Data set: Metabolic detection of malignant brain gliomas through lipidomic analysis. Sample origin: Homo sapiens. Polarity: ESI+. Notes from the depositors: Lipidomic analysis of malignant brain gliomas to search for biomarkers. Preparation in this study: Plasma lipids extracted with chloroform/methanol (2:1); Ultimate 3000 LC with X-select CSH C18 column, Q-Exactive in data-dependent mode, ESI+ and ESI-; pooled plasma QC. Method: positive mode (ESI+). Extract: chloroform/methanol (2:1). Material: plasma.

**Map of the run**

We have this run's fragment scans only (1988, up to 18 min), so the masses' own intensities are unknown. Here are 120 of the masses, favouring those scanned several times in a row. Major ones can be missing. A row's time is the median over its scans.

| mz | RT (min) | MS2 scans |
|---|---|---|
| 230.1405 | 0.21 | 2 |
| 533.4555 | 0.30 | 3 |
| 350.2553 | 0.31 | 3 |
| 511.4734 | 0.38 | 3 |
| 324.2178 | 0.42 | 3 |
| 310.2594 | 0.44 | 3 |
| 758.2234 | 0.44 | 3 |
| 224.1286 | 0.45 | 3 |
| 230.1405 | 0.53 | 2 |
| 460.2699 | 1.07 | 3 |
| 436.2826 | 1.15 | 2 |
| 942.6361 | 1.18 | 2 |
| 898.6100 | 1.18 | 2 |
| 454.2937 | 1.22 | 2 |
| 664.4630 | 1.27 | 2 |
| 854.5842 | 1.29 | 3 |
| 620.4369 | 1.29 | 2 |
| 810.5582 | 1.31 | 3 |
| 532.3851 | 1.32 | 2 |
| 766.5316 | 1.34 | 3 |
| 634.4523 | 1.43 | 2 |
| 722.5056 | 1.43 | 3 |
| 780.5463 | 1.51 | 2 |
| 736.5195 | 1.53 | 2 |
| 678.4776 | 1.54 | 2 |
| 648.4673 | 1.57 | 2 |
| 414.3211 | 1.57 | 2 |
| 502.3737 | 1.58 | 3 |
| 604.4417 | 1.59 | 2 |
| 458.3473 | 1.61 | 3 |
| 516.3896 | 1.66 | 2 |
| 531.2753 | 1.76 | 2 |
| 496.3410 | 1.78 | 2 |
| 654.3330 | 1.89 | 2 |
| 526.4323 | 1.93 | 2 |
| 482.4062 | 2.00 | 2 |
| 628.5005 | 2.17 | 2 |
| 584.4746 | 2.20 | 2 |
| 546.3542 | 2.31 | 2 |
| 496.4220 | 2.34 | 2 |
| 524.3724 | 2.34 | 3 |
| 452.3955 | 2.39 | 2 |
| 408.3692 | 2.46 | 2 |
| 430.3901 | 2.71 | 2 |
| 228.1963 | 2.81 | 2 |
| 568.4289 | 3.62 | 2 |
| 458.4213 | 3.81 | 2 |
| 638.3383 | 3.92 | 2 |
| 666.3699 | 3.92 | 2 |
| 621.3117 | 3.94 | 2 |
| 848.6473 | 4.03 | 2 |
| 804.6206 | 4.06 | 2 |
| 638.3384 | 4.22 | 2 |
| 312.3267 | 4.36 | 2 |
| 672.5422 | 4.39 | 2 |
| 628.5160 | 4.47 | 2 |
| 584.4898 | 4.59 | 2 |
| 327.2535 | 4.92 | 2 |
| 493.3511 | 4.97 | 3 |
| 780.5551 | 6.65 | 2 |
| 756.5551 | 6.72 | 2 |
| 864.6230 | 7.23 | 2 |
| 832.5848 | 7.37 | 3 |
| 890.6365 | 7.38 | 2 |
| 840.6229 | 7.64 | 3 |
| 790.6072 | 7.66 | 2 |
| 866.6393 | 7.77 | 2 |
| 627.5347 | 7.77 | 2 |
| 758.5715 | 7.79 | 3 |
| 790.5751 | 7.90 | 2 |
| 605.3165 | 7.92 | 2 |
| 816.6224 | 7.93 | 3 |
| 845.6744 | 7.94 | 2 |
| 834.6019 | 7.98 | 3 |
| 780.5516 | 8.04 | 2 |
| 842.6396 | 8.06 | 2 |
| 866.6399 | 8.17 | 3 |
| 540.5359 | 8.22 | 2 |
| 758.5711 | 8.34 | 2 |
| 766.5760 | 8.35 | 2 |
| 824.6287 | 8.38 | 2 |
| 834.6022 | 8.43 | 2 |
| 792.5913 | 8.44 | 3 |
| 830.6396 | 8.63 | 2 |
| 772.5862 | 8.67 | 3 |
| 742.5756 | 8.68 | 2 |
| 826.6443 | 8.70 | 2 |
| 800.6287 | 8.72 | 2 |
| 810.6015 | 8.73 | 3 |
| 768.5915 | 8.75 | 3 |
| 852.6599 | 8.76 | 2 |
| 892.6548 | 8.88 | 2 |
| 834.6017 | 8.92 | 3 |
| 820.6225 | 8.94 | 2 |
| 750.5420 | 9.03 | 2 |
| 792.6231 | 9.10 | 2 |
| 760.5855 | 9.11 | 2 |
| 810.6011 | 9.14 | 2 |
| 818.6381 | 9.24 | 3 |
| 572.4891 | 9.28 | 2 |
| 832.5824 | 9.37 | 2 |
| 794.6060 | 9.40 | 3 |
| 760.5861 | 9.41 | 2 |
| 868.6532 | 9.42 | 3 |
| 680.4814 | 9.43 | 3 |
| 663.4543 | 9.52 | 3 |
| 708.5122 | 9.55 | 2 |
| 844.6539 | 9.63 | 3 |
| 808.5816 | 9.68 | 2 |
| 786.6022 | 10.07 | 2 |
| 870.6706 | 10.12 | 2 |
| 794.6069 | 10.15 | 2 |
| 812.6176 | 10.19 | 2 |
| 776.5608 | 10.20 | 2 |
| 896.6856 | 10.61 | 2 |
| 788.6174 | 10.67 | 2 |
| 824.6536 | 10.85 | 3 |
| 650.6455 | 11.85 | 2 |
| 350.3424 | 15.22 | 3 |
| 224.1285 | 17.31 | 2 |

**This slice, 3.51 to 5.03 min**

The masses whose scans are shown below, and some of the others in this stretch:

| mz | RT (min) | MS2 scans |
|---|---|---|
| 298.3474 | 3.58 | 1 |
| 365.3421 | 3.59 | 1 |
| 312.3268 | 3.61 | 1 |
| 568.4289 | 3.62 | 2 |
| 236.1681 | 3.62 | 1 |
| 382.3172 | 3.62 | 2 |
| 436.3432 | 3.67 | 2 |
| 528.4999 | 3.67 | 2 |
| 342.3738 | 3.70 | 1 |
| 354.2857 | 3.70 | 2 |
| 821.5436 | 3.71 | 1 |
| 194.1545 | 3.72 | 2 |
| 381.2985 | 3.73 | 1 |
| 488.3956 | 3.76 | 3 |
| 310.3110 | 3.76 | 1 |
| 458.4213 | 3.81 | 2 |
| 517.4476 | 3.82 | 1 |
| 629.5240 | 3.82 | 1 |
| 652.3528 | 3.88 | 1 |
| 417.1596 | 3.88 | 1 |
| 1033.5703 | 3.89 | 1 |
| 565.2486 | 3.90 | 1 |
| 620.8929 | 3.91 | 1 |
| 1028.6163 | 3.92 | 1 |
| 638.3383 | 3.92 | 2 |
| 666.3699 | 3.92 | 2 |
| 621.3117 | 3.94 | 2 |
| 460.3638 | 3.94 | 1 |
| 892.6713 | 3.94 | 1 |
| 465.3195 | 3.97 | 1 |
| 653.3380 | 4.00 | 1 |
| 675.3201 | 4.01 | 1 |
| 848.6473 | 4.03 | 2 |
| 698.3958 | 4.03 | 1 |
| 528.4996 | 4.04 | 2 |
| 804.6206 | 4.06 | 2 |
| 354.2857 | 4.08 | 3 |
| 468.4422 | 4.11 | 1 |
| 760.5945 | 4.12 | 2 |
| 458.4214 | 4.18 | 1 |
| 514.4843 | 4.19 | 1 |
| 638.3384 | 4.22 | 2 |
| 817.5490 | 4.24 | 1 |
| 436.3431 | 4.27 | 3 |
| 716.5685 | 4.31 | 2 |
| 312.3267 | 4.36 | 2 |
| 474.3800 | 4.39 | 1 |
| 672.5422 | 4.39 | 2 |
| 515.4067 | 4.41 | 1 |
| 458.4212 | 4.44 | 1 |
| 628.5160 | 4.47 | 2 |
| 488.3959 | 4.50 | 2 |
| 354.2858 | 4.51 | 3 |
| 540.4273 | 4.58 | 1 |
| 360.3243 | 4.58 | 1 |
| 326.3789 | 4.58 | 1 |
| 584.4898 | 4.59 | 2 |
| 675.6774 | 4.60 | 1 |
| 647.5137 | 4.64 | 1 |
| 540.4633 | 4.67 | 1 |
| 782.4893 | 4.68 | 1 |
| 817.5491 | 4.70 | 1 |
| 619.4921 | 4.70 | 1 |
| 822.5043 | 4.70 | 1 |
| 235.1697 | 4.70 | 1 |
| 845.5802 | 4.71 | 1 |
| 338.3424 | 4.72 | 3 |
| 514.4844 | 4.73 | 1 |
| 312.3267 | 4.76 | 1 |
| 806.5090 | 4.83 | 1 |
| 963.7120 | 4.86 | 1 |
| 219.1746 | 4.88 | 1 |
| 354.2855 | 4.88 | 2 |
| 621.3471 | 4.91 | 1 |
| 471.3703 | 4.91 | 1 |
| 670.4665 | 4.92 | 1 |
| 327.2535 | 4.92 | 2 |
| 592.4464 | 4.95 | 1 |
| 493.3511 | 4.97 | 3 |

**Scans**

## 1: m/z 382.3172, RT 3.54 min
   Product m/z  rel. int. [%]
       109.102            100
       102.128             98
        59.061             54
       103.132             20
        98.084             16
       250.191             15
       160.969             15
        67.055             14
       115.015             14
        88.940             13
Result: By mass alone: 109.102 C8H13+, 102.128 C6H16N+. Formula: undetermined. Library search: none.

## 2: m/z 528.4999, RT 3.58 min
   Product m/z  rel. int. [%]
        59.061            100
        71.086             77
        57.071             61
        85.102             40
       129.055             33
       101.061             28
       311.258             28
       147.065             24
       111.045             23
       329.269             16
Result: C32H66NO4+; most likely C32H62O4 as [M+NH4]+. No structure assigned. Confidence 0.91.
Peak formulas, by exact mass: 147.065 C6H11O4+; 129.055 C6H9O3+; 111.045 C6H7O2+; 101.061 C5H9O2+; 85.102 C6H13+; 71.086 C5H11+; 57.071 C4H9+
Chance of each structure for C32H62O4 [M+NH4]+: bis(11-methyldodecyl) hexanedioate, CC(C)CCCCCCCCCCOC(=O)CCCCC(=O)OCCCCCCCCCCC(C)C (0.16); ditridecyl hexanedioate, CCCCCCCCCCCCCOC(=O)CCCCC(=O)OCCCCCCCCCCCCC (0.12); something else (0.72)

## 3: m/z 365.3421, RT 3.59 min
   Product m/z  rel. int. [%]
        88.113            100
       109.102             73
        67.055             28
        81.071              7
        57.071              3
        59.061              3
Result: Ion formula probably C24H45O2+. Another ion of the same compound would help confirm this. Confidence 0.74.
Peak formulas, by exact mass: 109.102 C8H13+; 81.071 C6H9+; 67.055 C5H7+

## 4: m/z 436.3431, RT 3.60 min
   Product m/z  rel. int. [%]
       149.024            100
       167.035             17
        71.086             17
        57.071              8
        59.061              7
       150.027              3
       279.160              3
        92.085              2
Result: C26H46NO4+; most likely C26H42O4 as [M+NH4]+. No structure assigned. Confidence 0.92.
Peak formulas, by exact mass: 167.035 C8H7O4+; 149.024 C8H5O3+; 71.086 C5H11+; 57.071 C4H9+
Chance of each structure for C26H42O4 [M+NH4]+: Dinonyl phthalate, CCCCCCCCCOC(=O)c1ccccc1C(=O)OCCCCCCCCC (0.11); Octyl decyl phthalate, CCCCCCCCCCOC(=O)c1ccccc1C(=O)OCCCCCCCC (0.05); 1-O-heptyl 2-O-undecyl benzene-1,2-dicarboxylate, CCCCCCCCCCCOC(=O)c1ccccc1C(=O)OCCCCCCC (0.04); bis(2-ethylheptyl) benzene-1,2-dicarboxylate, CCCCCC(CC)COC(=O)c1ccccc1C(=O)OCC(CC)CCCCC (0.03); something else (0.77)

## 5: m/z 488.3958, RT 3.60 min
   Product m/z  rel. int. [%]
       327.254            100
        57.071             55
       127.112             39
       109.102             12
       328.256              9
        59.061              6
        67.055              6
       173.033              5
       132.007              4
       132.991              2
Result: Ion formula probably C27H54NO6+.
Peak formulas, by exact mass: 327.254 C19H35O4+ (loss of C8H19NO2); 127.112 C8H15O+; 109.102 C8H13+; 67.055 C5H7+; 57.071 C4H9+

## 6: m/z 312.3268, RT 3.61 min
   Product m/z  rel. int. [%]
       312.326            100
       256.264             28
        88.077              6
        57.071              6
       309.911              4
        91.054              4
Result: C20H42NO+; most likely C20H41NO as [M+H]+. No structure assigned.

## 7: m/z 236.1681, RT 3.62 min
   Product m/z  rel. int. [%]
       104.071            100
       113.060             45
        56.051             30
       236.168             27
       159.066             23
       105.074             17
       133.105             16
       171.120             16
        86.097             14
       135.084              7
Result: By mass alone: 104.071 C4H10NO2+, 86.097 C5H12N+. Formula: undetermined. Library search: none.

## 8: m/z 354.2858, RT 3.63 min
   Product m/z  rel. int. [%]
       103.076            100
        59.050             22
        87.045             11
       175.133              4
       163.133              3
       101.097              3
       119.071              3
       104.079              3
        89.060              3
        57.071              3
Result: C17H40NO6+; most likely C17H36O6 as [M+NH4]+. No structure assigned. Confidence 0.95.
Peak formulas, by exact mass: 175.133 C9H19O3+; 103.076 C5H11O2+; 87.045 C4H7O2+; 59.050 C3H7O+
Chance of each structure for C17H36O6 [M+NH4]+: CCCCOCCOCCOCOCCOCCOCCCC (0.42); something else (0.58)

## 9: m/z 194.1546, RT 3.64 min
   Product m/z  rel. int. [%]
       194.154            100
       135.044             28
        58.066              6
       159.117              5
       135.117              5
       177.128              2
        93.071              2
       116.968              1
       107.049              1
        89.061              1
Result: C12H20NO+; most likely C12H19NO as [M+H]+. No structure assigned.

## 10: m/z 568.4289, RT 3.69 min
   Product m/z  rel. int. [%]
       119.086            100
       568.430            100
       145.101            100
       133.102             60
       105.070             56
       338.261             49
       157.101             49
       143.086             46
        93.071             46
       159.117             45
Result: By mass alone: 159.117 C12H15+, 157.101 C12H13+, 145.101 C11H13+, 143.086 C11H11+, 133.102 C10H13+, 119.086 C9H11+, 105.070 C8H9+, 93.071 C7H9+. Tentative formulas, best first: C36H59NO2P+, score 0.14. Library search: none.

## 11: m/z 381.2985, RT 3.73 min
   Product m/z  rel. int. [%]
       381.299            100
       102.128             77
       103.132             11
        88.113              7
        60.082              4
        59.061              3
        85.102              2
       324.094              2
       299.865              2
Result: By mass alone: 102.128 C6H16N+, 88.113 C5H14N+. Formula: undetermined. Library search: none.

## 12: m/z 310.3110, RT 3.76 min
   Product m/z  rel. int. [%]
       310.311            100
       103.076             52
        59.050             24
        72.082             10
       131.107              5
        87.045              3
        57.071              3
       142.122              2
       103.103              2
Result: Ion formula C20H40NO+; adduct and structure open. A better scan would help confirm this.

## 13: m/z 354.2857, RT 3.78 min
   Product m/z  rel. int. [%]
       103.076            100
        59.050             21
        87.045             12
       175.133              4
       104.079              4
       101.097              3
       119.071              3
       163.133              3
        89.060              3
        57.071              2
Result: C17H40NO6+; most likely C17H36O6 as [M+NH4]+. No structure assigned. Confidence 0.95. Likely class: Organooxygen compounds.
Peak formulas, by exact mass: 175.133 C9H19O3+; 103.076 C5H11O2+; 87.045 C4H7O2+; 59.050 C3H7O+
Chance of each structure for C17H36O6 [M+NH4]+: CCCCOCCOCCOCOCCOCCOCCCC (0.42); something else (0.58)

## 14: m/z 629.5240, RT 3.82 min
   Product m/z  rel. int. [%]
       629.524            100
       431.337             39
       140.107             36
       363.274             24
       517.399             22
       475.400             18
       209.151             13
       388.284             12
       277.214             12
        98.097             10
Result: By mass alone: 140.107 C8H14NO+, 98.097 C6H12N+. Formula: undetermined. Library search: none.

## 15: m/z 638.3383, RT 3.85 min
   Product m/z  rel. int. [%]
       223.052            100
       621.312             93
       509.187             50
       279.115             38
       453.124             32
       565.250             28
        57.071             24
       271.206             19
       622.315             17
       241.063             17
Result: Tentatively CC(C)(C)c1ccc(OP2OCC3(CO2)COP(=O)(Oc2ccc(C(C)(C)C)cc2C(C)(C)C)OC3)c(C(C)(C)C)c1 (C33H50O7P2, [M+NH4]+). Confidence 0.55.
Peak formulas, by exact mass: 621.312 C33H51O7P2+ (loss of NH3); 565.250 C29H43O7P2+ (loss of C4H11N); 509.187 C25H35O7P2+ (loss of C8H19N); 453.124 C21H27O7P2+ (loss of C12H27N); 279.115 C15H20O3P+; 271.206 C19H27O+; 241.063 C11H14O4P+; 223.052 C11H12O3P+; 57.071 C4H9+
Chance of each structure for C33H50O7P2 [M+NH4]+: CC(C)(C)c1ccc(OP2OCC3(CO2)COP(=O)(Oc2ccc(C(C)(C)C)cc2C(C)(C)C)OC3)c(C(C)(C)C)c1 (0.55); something else (0.45)

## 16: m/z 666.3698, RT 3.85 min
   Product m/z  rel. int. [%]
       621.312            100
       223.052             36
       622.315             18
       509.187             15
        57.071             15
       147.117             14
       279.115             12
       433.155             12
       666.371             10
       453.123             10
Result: By mass alone: 147.117 C11H15+. Formula: undetermined. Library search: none.

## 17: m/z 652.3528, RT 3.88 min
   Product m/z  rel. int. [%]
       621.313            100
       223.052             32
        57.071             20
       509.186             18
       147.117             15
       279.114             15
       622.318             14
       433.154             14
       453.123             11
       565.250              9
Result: Precursor loses CH5N to 621.313. By mass alone: 147.117 C11H15+. Formula: undetermined. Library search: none.

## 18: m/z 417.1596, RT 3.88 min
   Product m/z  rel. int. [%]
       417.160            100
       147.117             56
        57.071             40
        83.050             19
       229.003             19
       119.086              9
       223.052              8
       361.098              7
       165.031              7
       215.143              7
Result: C19H31O6P2+; most likely C19H30O6P2 as [M+H]+. No structure assigned. A better scan would help confirm this. Confidence 0.75.
Peak formulas, by exact mass: 417.160 C19H31O6P2+ (precursor); 361.098 C15H23O6P2+ (loss of C4H8); 229.003 C5H11O6P2+ (loss of C14H20); 223.052 C11H12O3P+ (loss of C8H19O3P); 215.143 C15H19O+; 147.117 C11H15+; 119.086 C9H11+; 83.050 C5H7O+; 57.071 C4H9+
Chance of each structure for C19H30O6P2 [M+H]+: CC(C)(C)c1ccc(OP2OCC3(COP(O)OC3)CO2)c(C(C)(C)C)c1 (0.28); something else (0.72)

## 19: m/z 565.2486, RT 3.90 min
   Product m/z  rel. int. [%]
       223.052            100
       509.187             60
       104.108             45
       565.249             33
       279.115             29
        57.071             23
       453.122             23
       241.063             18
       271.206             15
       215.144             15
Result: Precursor loses C4H8 to 509.187. By mass alone: 104.108 C5H14NO+. Possible markers: 104.108 (choline). Formula: undetermined. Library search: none.

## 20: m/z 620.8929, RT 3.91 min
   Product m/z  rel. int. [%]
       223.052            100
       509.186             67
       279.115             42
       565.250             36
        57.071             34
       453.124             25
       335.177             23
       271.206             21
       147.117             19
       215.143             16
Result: By mass alone: 147.117 C11H15+. Formula: undetermined. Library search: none.

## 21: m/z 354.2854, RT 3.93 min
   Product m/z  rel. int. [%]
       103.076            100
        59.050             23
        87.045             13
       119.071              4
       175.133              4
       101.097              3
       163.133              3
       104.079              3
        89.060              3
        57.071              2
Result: C17H40NO6+; most likely C17H36O6 as [M+NH4]+. No structure assigned. Confidence 0.95.
Peak formulas, by exact mass: 119.071 C5H11O3+; 103.076 C5H11O2+; 87.045 C4H7O2+; 59.050 C3H7O+
Chance of each structure for C17H36O6 [M+NH4]+: CCCCOCCOCCOCOCCOCCOCCCC (0.42); something else (0.58)

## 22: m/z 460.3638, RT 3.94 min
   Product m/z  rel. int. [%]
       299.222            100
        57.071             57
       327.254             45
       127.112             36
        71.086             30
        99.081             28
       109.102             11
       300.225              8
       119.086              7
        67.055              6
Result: Ion formula probably C25H50NO6+.
Peak formulas, by exact mass: 327.254 C19H35O4+ (loss of C6H15NO2); 299.222 C17H31O4+ (loss of C8H19NO2); 127.112 C8H15O+; 119.086 C9H11+; 109.102 C8H13+; 99.081 C6H11O+; 71.086 C5H11+; 67.055 C5H7+; 57.071 C4H9+

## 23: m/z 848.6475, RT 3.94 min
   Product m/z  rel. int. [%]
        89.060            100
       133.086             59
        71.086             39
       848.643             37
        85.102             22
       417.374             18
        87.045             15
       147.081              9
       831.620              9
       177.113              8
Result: [M+NH4]+ of C46H86O12; a weak lead is CCCCCCCCCCCCCCCCCCc1ccc(OCCOCCOCCOCCOCCOCCOCCOCCOCCOCCOCCO)cc1 or something close to it. Confidence 0.63. Likely class: Phenol ethers.
Peak formulas, by exact mass: 848.643 C46H90NO12+ (precursor); 831.620 C46H87O12+ (loss of NH3); 417.374 C28H49O2+; 147.081 C10H11O+; 87.045 C4H7O2+; 85.102 C6H13+; 71.086 C5H11+

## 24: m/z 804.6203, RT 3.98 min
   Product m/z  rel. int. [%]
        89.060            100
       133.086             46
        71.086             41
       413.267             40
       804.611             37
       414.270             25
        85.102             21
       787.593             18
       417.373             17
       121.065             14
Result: C44H86NO11+; most likely C44H82O11 as [M+NH4]+. No structure assigned. Confidence 0.92.
Peak formulas, by exact mass: 121.065 C8H9O+; 85.102 C6H13+; 71.086 C5H11+
Chance of each structure for C44H82O11 [M+NH4]+: CCCCCCCCCCCCCCCCCCc1ccc(OCCOCCOCCOCCOCCOCCOCCOCCOCCOCCO)cc1 (0.44); something else (0.56)

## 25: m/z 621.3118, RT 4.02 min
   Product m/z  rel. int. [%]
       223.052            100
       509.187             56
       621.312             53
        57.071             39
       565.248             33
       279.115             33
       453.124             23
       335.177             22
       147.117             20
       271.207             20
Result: Comes out with scan 15, and the two masses fit one molecule, C33H50O7P2, as [M+NH4]+ there and [M+H]+ here. So this ion is probably C33H51O7P2+.
Peak formulas, by exact mass: 621.312 C33H51O7P2+ (precursor); 509.187 C25H35O7P2+ (loss of C8H16); 453.124 C21H27O7P2+ (loss of C12H24); 335.177 C12H33O6P2+; 279.115 C15H20O3P+; 271.207 C19H27O+; 223.052 C11H12O3P+; 147.117 C11H15+; 57.071 C4H9+

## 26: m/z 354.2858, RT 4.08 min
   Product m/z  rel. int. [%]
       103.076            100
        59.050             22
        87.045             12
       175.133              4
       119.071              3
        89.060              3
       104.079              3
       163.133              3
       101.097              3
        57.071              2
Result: C17H40NO6+; most likely C17H36O6 as [M+NH4]+. No structure assigned. Confidence 0.95.
Peak formulas, by exact mass: 175.133 C9H19O3+; 103.076 C5H11O2+; 87.045 C4H7O2+; 59.050 C3H7O+
Chance of each structure for C17H36O6 [M+NH4]+: CCCCOCCOCCOCOCCOCCOCCCC (0.42); something else (0.58)

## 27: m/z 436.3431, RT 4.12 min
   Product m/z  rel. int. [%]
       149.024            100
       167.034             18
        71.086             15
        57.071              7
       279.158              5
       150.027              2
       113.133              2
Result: C26H46NO4+; most likely C26H42O4 as [M+NH4]+. No structure assigned. Confidence 0.96. Likely class: Benzene and substituted derivatives.
Peak formulas, by exact mass: 167.034 C8H7O4+; 149.024 C8H5O3+; 71.086 C5H11+; 57.071 C4H9+

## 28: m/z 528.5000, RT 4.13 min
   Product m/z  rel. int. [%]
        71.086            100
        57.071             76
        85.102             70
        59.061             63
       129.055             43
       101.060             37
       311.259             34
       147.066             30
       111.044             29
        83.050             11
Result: C32H66NO4+; most likely C32H62O4 as [M+NH4]+. No structure assigned. Confidence 0.90.
Peak formulas, by exact mass: 147.066 C6H11O4+; 129.055 C6H9O3+; 111.044 C6H7O2+; 101.060 C5H9O2+; 85.102 C6H13+; 83.050 C5H7O+; 71.086 C5H11+; 57.071 C4H9+
Chance of each structure for C32H62O4 [M+NH4]+: bis(11-methyldodecyl) hexanedioate, CC(C)CCCCCCCCCCOC(=O)CCCCC(=O)OCCCCCCCCCCC(C)C (0.16); ditridecyl hexanedioate, CCCCCCCCCCCCCOC(=O)CCCCC(=O)OCCCCCCCCCCCCC (0.12); something else (0.72)

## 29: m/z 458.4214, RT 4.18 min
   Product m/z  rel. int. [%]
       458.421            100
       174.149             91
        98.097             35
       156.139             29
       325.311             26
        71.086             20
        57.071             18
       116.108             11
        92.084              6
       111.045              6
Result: Ion formula C27H56NO4+; adduct and structure open. Confidence 0.97.
Peak formulas, by exact mass: 458.421 C27H56NO4+ (precursor); 325.311 C21H41O2+ (loss of C6H15NO2); 174.149 C9H20NO2+; 156.139 C9H18NO+; 116.108 C6H14NO+; 111.045 C6H7O2+; 98.097 C6H12N+; 71.086 C5H11+; 57.071 C4H9+
Chance of each structure for C27H55NO4 [M+H]+: CCCCCCCCCCCCCCCCCC(=O)OC(C)CN(CC(C)O)CC(C)O (in silico) (0.12); something else (0.88)

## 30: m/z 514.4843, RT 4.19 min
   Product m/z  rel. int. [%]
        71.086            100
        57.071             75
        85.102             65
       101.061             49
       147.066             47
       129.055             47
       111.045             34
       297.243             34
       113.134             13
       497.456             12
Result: C31H64NO4+; most likely C31H60O4 as [M+NH4]+. No structure assigned. Confidence 0.99.
Peak formulas, by exact mass: 147.066 C6H11O4+; 129.055 C6H9O3+; 113.134 C8H17+; 111.045 C6H7O2+; 101.061 C5H9O2+; 85.102 C6H13+; 71.086 C5H11+; 57.071 C4H9+
Chance of each structure for C31H60O4 [M+NH4]+: 1-O-dodecyl 6-O-tridecyl hexanedioate, CCCCCCCCCCCCCOC(=O)CCCCC(=O)OCCCCCCCCCCCC (0.11); CC(C)CCCCCCCCCCOC(=O)CCCCC(=O)OCCCCCCCCCC(C)C (in silico) (0.04); something else (0.85)

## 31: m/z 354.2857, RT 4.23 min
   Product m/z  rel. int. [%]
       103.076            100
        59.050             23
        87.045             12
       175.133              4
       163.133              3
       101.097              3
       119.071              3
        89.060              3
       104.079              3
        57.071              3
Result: C17H40NO6+; most likely C17H36O6 as [M+NH4]+. No structure assigned. Confidence 0.95.
Peak formulas, by exact mass: 175.133 C9H19O3+; 103.076 C5H11O2+; 87.045 C4H7O2+; 59.050 C3H7O+
Chance of each structure for C17H36O6 [M+NH4]+: CCCCOCCOCCOCOCCOCCOCCCC (0.42); something else (0.58)

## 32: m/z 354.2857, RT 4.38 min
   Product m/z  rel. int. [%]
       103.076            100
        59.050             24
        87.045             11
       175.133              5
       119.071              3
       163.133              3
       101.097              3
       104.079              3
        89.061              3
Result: C17H40NO6+; most likely C17H36O6 as [M+NH4]+. No structure assigned. Confidence 0.95.
Peak formulas, by exact mass: 175.133 C9H19O3+; 103.076 C5H11O2+; 87.045 C4H7O2+; 59.050 C3H7O+
Chance of each structure for C17H36O6 [M+NH4]+: CCCCOCCOCCOCOCCOCCOCCCC (0.42); something else (0.58)

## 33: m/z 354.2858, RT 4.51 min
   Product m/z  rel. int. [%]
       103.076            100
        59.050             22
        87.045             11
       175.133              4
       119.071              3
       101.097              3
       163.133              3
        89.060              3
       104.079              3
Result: C17H40NO6+; most likely C17H36O6 as [M+NH4]+. No structure assigned. Confidence 0.95. Likely class: Organooxygen compounds.
Peak formulas, by exact mass: 175.133 C9H19O3+; 103.076 C5H11O2+; 87.045 C4H7O2+; 59.050 C3H7O+
Chance of each structure for C17H36O6 [M+NH4]+: CCCCOCCOCCOCOCCOCCOCCCC (0.42); something else (0.58)

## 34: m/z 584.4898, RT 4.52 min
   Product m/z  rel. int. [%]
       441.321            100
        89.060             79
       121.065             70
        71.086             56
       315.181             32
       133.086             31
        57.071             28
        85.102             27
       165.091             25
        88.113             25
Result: Ion formula C34H66NO6+; adduct and structure open. Confidence 0.95.
Peak formulas, by exact mass: 441.321 C25H45O6+ (loss of C9H21N); 315.181 C16H27O6+; 165.091 C10H13O2+; 121.065 C8H9O+; 85.102 C6H13+; 71.086 C5H11+; 57.071 C4H9+

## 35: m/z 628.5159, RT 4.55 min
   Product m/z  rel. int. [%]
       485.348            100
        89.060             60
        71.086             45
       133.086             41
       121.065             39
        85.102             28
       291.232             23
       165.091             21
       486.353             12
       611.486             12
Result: C36H70NO7+; most likely C36H66O7 as [M+NH4]+. No structure assigned. Confidence 0.99.
Peak formulas, by exact mass: 485.348 C27H49O7+ (loss of C9H21N); 291.232 C19H31O2+; 165.091 C10H13O2+; 121.065 C8H9O+; 85.102 C6H13+; 71.086 C5H11+
Chance of each structure for C36H66O7 [M+NH4]+: CCCCCCCCCOCCOCCOCCOCCOCCOCCOc1ccc(CCCCCCCCC)cc1 (in silico) (0.09); CCCCCCCCCCCCCCCCCCc1ccc(OCCOCCOCCOCCOCCOCCO)cc1 (0.07); something else (0.84)

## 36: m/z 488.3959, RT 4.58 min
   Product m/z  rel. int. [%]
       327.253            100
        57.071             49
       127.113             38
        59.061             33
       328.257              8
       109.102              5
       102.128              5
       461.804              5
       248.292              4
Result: Ion formula probably C27H54NO6+.
Peak formulas, by exact mass: 327.253 C19H35O4+ (loss of C8H19NO2); 127.113 C8H15O+; 109.102 C8H13+; 57.071 C4H9+

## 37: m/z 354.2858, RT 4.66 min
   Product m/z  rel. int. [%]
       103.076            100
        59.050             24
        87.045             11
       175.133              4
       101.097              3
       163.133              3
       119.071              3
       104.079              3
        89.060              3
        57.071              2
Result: C17H40NO6+; most likely C17H36O6 as [M+NH4]+. No structure assigned. Confidence 0.95.
Peak formulas, by exact mass: 175.133 C9H19O3+; 103.076 C5H11O2+; 87.045 C4H7O2+; 59.050 C3H7O+
Chance of each structure for C17H36O6 [M+NH4]+: CCCCOCCOCCOCOCCOCCOCCCC (0.42); something else (0.58)

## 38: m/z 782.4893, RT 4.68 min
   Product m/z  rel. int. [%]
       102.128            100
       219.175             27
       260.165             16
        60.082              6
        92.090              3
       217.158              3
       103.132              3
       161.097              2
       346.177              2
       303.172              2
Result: By mass alone: 102.128 C6H16N+, 60.082 C3H10N+. Formula: undetermined. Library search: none.

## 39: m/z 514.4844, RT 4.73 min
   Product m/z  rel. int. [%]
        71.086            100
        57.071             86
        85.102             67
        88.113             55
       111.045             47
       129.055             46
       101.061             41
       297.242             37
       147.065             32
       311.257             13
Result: Ion formula C31H64NO4+; adduct and structure open. Confidence 1.00.
Peak formulas, by exact mass: 147.065 C6H11O4+; 129.055 C6H9O3+; 111.045 C6H7O2+; 101.061 C5H9O2+; 85.102 C6H13+; 71.086 C5H11+; 57.071 C4H9+

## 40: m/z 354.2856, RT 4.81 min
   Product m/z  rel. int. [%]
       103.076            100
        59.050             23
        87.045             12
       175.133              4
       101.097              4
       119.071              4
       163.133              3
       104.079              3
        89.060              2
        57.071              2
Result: C17H40NO6+; most likely C17H36O6 as [M+NH4]+. No structure assigned. Confidence 0.95.
Peak formulas, by exact mass: 103.076 C5H11O2+; 87.045 C4H7O2+; 59.050 C3H7O+
Chance of each structure for C17H36O6 [M+NH4]+: CCCCOCCOCCOCOCCOCCOCCCC (0.42); something else (0.58)

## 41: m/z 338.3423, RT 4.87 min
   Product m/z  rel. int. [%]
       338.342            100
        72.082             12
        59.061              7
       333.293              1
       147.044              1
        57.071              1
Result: Ion formula C22H44NO+; adduct and structure open. Confidence 0.98.
Peak formulas, by exact mass: 338.342 C22H44NO+ (precursor); 72.082 C4H10N+; 57.071 C4H9+
Chance of each structure for C22H43NO [M+H]+: Pyrrolidine, 1-stearoyl-, CCCCCCCCCCCCCCCCCC(=O)N1CCCC1 (0.11); something else (0.89)

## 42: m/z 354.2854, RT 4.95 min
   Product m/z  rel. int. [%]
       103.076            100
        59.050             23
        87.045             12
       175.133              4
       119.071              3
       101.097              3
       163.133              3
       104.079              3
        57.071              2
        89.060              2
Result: C17H40NO6+; most likely C17H36O6 as [M+NH4]+. No structure assigned. Confidence 0.95. Likely class: Organooxygen compounds.
Peak formulas, by exact mass: 175.133 C9H19O3+; 103.076 C5H11O2+; 87.045 C4H7O2+; 59.050 C3H7O+
Chance of each structure for C17H36O6 [M+NH4]+: CCCCOCCOCCOCOCCOCCOCCCC (0.42); something else (0.58)

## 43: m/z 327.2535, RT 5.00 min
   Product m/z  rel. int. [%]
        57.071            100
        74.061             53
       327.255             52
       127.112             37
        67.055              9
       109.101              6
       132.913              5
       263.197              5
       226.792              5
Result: Ion formula C19H35O4+; adduct and structure open. Possibly formed in the source. Confidence 0.99.
Peak formulas, by exact mass: 327.255 C19H35O4+ (precursor); 127.112 C8H15O+; 109.101 C8H13+; 67.055 C5H7+; 57.071 C4H9+

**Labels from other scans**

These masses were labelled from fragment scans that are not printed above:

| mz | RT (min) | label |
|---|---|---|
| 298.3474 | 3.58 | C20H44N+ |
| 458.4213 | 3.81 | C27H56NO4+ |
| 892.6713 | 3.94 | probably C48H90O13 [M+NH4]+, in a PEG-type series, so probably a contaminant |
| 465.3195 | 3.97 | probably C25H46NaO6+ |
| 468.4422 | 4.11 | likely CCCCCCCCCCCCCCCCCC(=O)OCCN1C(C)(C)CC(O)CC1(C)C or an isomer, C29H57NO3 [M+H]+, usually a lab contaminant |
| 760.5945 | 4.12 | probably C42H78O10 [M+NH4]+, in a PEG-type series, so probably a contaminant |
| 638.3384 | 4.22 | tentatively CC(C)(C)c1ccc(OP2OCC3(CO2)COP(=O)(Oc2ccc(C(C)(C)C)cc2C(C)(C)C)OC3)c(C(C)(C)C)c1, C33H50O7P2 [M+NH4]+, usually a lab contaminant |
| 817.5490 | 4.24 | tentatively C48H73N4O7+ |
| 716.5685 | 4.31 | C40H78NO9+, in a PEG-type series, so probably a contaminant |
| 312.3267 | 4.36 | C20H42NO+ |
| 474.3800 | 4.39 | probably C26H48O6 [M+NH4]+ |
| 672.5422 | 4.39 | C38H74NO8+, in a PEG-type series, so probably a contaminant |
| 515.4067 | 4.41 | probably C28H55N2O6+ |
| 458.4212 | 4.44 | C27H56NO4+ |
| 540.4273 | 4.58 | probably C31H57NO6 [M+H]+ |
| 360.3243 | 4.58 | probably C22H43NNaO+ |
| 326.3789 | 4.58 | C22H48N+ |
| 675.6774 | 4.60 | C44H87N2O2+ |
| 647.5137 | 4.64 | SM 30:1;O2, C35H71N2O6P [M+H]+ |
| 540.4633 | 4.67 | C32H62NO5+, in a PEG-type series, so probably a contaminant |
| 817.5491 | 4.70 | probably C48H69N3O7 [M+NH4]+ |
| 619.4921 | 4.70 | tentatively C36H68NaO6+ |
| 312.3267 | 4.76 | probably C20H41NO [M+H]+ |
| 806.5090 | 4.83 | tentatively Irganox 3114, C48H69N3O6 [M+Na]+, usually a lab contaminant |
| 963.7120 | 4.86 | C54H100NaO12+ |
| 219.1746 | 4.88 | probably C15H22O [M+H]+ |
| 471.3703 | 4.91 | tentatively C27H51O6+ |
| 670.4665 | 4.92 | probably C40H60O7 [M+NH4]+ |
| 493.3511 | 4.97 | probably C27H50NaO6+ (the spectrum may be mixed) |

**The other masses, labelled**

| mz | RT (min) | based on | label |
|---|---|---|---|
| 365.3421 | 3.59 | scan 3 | tentatively C24H45O2+ |
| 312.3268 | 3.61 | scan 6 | probably C20H41NO [M+H]+ |
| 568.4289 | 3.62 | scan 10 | unlabelled |
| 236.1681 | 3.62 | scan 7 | unlabelled |
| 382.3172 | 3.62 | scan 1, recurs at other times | unlabelled (perhaps background, or a peak's tail) |
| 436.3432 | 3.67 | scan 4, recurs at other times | probably C26H42O4 [M+NH4]+ (perhaps background, or a peak's tail) |
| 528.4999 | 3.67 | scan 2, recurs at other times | probably C32H62O4 [M+NH4]+ (perhaps background, or a peak's tail) |
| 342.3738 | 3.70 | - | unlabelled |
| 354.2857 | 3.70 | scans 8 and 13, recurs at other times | probably C17H36O6 [M+NH4]+ (perhaps background, or a peak's tail) |
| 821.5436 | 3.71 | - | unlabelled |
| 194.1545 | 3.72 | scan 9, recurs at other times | probably C12H19NO [M+H]+ (perhaps background, or a peak's tail) |
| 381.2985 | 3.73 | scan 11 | unlabelled |
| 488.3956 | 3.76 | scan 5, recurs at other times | tentatively C27H54NO6+ (perhaps background, or a peak's tail) |
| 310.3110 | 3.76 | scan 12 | probably C20H40NO+ |
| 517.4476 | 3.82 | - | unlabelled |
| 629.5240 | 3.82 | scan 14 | unlabelled |
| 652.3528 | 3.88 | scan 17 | unlabelled |
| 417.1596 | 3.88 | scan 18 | probably C19H30O6P2 [M+H]+ |
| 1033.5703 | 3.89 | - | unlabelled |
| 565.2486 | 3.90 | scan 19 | unlabelled |
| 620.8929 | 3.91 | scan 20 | unlabelled |
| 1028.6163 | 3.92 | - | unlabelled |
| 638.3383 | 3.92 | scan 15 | tentatively CC(C)(C)c1ccc(OP2OCC3(CO2)COP(=O)(Oc2ccc(C(C)(C)C)cc2C(C)(C)C)OC3)c(C(C)(C)C)c1, C33H50O7P2 [M+NH4]+, usually a lab contaminant |
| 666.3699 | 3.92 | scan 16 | unlabelled |
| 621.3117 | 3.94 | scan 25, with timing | probably [M+H]+ of the molecule that gives 638.3383 (C33H50O7P2), usually a lab contaminant |
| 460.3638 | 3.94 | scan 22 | tentatively C25H50NO6+ |
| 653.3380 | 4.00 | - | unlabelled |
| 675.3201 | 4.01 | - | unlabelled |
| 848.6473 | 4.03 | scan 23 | tentatively CCCCCCCCCCCCCCCCCCc1ccc(OCCOCCOCCOCCOCCOCCOCCOCCOCCOCCOCCO)cc1 or an isomer, C46H86O12 [M+NH4]+, usually a lab contaminant |
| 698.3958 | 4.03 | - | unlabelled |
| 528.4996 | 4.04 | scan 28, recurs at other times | probably C32H62O4 [M+NH4]+ (perhaps background, or a peak's tail) |
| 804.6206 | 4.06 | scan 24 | probably C44H82O11 [M+NH4]+, in a PEG-type series, so probably a contaminant |
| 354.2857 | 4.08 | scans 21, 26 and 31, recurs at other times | probably C17H36O6 [M+NH4]+ (perhaps background, or a peak's tail) |
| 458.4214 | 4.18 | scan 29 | C27H56NO4+ |
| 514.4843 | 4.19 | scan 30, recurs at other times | probably C31H60O4 [M+NH4]+ (perhaps background, or a peak's tail) |
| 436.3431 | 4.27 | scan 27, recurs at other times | probably C26H42O4 [M+NH4]+ (perhaps background, or a peak's tail) |
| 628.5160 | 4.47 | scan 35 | probably C36H66O7 [M+NH4]+, in a PEG-type series, so probably a contaminant |
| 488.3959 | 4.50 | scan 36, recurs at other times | tentatively C27H54NO6+ (perhaps background, or a peak's tail) |
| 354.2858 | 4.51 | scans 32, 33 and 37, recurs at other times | probably C17H36O6 [M+NH4]+ (perhaps background, or a peak's tail) |
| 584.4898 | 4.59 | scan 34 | C34H66NO6+, in a PEG-type series, so probably a contaminant |
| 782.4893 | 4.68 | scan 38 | unlabelled |
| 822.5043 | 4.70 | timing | probably [M+Na]+ of the molecule that gives 817.5491 (C48H69N3O7) |
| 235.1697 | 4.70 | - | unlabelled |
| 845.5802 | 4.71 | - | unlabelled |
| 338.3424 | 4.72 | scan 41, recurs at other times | C22H44NO+ (perhaps background, or a peak's tail) |
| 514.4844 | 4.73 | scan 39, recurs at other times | C31H64NO4+ (perhaps background, or a peak's tail) |
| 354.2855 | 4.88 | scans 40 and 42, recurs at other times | probably C17H36O6 [M+NH4]+ (perhaps background, or a peak's tail) |
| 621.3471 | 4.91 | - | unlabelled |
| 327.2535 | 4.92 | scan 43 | C19H35O4+ |
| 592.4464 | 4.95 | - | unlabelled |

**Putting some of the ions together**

- At 3.92 min, 2 masses probably come from one molecule, tentatively CC(C)(C)c1ccc(OP2OCC3(CO2)COP(=O)(Oc2ccc(C(C)(C)C)cc2C(C)(C)C)OC3)c(C(C)(C)C)c1 (C33H50O7P2), usually a lab contaminant: 638.3383 [M+NH4]+ and 621.3117 [M+H]+.
- At 4.70 min, 2 masses probably come from one molecule, C48H69N3O7: 817.5491 [M+NH4]+ and 822.5043 [M+Na]+.